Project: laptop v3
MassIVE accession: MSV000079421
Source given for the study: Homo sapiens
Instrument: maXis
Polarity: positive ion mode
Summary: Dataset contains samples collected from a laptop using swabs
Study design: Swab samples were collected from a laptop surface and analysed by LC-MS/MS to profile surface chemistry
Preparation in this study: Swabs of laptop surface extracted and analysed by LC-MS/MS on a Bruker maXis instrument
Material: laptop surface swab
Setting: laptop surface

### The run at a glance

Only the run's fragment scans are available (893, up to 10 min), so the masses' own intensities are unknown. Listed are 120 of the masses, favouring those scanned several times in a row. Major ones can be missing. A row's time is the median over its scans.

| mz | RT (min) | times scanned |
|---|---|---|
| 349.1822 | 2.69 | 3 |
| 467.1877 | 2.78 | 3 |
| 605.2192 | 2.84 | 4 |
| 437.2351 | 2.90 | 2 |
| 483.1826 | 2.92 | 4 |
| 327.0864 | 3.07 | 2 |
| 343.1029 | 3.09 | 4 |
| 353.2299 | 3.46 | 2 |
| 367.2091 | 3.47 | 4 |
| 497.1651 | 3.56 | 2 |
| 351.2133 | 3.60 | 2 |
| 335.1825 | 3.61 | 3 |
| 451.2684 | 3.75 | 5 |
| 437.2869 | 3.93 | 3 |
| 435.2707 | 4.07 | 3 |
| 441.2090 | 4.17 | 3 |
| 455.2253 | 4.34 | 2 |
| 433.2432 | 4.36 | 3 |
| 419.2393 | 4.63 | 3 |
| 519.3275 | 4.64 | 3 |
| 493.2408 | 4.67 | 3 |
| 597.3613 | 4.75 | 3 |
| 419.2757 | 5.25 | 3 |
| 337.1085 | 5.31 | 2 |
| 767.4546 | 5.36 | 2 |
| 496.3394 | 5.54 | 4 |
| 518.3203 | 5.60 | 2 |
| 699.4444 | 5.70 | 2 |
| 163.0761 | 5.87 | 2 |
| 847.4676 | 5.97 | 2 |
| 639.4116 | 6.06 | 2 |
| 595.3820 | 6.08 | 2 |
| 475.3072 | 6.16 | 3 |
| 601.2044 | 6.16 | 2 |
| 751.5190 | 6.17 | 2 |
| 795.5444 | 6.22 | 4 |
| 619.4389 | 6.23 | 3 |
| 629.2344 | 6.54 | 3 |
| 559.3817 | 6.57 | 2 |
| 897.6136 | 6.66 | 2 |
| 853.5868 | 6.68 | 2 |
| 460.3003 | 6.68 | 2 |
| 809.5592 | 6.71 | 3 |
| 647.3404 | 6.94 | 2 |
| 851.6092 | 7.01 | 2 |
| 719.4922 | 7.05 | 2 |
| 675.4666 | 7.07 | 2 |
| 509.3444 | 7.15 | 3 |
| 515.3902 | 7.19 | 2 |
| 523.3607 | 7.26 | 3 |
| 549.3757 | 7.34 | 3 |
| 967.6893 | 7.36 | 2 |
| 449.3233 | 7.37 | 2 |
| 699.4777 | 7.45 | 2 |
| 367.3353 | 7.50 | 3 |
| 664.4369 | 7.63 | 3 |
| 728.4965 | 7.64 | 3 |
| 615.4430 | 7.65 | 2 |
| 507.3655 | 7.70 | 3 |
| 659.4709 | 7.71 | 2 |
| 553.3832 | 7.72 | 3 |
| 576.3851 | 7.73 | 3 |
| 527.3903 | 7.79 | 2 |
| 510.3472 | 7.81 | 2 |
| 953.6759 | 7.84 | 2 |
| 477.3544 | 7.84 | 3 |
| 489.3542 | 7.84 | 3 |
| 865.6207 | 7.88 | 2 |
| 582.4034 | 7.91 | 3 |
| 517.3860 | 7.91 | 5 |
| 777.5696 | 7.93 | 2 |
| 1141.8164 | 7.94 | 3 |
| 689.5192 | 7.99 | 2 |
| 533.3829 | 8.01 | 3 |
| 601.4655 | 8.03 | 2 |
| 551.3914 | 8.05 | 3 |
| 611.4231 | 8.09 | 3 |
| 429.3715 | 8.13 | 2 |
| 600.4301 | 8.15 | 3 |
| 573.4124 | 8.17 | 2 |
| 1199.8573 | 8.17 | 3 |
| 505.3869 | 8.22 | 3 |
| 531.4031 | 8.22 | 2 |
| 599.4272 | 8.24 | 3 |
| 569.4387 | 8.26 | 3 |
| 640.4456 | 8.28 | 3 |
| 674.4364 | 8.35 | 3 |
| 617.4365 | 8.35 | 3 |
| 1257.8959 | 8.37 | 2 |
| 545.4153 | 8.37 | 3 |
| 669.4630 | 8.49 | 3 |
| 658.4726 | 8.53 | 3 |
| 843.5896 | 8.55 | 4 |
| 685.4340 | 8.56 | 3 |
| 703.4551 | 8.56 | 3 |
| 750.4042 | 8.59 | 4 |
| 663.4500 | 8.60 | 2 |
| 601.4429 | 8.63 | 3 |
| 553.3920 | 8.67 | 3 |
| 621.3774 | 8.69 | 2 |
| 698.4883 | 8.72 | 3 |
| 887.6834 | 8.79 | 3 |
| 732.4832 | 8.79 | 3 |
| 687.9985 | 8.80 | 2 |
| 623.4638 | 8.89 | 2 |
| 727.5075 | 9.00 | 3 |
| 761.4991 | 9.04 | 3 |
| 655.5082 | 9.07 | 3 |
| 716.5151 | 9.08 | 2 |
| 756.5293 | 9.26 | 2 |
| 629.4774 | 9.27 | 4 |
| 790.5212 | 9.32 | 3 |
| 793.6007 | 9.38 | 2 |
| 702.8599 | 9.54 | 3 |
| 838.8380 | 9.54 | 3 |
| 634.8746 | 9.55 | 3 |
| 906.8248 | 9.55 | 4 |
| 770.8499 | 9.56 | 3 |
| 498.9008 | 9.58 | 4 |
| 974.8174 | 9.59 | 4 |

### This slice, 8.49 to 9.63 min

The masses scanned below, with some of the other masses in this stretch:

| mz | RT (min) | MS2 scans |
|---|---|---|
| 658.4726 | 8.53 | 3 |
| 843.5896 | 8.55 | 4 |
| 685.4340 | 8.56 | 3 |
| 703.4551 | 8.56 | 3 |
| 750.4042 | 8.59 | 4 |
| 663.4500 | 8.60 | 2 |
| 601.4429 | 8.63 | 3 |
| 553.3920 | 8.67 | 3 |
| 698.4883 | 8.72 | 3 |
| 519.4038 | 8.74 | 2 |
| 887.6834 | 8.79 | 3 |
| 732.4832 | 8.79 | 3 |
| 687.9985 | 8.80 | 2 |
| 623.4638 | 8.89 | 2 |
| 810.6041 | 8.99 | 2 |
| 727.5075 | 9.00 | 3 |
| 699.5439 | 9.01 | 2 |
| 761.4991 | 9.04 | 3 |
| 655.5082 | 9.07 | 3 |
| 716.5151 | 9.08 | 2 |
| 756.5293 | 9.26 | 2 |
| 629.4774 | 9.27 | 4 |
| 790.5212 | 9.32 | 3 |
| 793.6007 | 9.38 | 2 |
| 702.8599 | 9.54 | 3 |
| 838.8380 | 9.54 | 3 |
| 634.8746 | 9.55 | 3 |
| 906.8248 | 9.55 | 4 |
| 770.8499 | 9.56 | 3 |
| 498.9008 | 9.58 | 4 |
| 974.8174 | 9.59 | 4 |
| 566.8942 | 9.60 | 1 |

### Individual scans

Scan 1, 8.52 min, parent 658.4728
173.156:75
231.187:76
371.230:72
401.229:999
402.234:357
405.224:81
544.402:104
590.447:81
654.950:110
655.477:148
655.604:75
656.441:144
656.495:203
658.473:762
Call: Ion formula probably C38H66NaO7+. What was isolated is the M+1 isotope of that ion.

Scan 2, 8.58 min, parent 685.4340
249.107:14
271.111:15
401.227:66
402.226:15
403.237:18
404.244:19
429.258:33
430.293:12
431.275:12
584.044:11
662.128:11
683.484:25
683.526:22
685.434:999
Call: Ion formula probably C42H63NaO4P+. Another ion of the same compound would help confirm this.

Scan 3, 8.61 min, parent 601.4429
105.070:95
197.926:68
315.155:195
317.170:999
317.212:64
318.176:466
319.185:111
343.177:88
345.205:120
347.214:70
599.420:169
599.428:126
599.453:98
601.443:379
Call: Ion formula probably C37H61O6+. This scan alone may not settle the call. Much of the strong signal is not assigned to this ion.

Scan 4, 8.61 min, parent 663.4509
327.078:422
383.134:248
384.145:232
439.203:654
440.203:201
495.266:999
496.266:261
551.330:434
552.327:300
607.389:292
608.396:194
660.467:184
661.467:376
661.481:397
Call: C42H64O4P+; most likely C42H63O4P as [M+H]+. No structure assigned.

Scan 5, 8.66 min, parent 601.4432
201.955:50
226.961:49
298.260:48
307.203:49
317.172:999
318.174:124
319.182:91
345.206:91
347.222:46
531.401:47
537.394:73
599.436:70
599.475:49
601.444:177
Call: Ion formula probably C37H61O6+. This scan alone may not settle the call.

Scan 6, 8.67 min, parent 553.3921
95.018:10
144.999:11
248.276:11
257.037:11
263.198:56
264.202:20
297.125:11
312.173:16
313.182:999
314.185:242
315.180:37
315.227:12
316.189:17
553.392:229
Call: C30H58NaO5S+; most likely C30H58O5S as [M+Na]+. No structure assigned. Confidence 0.71.
Assigned peaks:
- m/z 263.198 C15H28NaO2+
- m/z 553.392 C30H58NaO5S+ (precursor)
Possible structures for C30H58O5S [M+Na]+ (probability):
- 37% Didodecyl 3,3'-sulphinylbispropionate, CCCCCCCCCCCCOC(=O)CC[S+]([O-])CCC(=O)OCCCCCCCCCCCC
- 63% none of these

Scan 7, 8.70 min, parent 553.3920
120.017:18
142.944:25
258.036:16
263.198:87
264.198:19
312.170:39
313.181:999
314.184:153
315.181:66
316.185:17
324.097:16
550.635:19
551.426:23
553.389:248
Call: Ion formula probably C30H58NaO5S+. Confidence 0.71.
Assigned peaks:
- m/z 263.198 C15H28NaO2+
Possible structures for C30H58O5S [M+Na]+ (probability):
- 37% Didodecyl 3,3'-sulphinylbispropionate, CCCCCCCCCCCCOC(=O)CC[S+]([O-])CCC(=O)OCCCCCCCCCCCC
- 63% none of these

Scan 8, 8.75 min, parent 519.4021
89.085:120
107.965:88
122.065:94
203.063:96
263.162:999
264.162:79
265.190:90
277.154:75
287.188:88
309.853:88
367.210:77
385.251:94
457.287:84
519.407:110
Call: Ion formula probably C32H55O5+. This scan alone may not settle the call.

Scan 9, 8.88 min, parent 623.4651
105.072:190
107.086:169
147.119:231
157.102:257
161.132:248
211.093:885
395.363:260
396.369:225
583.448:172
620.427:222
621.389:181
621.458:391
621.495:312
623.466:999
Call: Low-mass fragments fit 161.132 C12H17+, 107.086 C8H11+.

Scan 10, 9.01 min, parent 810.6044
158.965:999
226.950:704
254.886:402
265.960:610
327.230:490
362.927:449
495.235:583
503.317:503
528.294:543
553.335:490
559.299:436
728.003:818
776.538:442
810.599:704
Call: Ion formula probably C46H85NO8P+. This scan alone may not settle the call. Much of the strong signal is not assigned to this ion.

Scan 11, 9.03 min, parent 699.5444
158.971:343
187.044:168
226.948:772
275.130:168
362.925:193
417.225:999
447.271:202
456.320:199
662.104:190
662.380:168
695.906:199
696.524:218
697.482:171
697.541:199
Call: Tentative formulas, best first: C39H76N2O6P+, score 0.12.

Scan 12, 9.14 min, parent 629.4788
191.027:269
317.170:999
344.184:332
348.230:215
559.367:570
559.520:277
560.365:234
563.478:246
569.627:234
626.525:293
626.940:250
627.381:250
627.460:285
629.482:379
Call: Ion formula probably C39H65O6+. This scan alone may not settle the call.

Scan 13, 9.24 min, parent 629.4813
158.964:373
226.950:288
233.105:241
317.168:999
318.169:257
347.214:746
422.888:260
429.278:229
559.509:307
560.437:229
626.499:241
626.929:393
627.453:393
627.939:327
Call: Ion formula probably C39H65O6+. This scan alone may not settle the call.

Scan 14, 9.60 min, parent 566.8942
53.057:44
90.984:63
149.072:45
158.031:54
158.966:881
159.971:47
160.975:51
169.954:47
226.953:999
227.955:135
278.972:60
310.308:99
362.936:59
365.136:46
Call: Probably not a sample metabolite as such: salt cluster ion, C8O8F12Na5+. Confidence 0.86.

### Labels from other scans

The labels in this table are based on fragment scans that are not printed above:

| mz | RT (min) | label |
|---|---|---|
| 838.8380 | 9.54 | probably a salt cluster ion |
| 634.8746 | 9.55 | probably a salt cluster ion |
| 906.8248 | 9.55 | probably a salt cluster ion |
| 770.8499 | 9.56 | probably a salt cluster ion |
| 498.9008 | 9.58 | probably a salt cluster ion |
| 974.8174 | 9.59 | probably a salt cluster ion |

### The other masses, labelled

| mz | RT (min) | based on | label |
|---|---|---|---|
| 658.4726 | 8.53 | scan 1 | perhaps an isotope peak of C38H66NaO7+ |
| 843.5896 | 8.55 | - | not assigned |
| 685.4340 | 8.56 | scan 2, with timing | probably [M+Na]+ of the molecule that gives 663.4500 (C42H63O4P) |
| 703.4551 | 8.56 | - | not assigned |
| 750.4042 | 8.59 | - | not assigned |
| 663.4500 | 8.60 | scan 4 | probably C42H63O4P [M+H]+ |
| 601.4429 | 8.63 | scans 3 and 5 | tentatively C37H61O6+ (the spectrum may be mixed) |
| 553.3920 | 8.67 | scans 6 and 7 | probably C30H58O5S [M+Na]+ |
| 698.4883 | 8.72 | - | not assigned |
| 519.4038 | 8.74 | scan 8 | tentatively C32H55O5+ |
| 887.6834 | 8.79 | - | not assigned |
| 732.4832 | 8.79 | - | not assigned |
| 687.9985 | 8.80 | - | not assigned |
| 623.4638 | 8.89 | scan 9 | not assigned |
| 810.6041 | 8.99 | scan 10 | tentatively C46H85NO8P+ (the spectrum may be mixed) |
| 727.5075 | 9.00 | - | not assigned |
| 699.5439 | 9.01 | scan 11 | not assigned |
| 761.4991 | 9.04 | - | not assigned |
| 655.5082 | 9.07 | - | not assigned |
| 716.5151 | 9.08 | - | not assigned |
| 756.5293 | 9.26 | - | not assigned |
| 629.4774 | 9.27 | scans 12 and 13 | tentatively C39H65O6+ |
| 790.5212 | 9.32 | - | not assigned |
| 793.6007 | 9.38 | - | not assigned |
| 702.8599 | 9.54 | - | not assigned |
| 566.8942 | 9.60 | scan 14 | probably a salt cluster ion |

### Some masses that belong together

- At 8.60 min, 2 masses probably come from one molecule, C42H63O4P: 663.4500 [M+H]+ and 685.4340 [M+Na]+.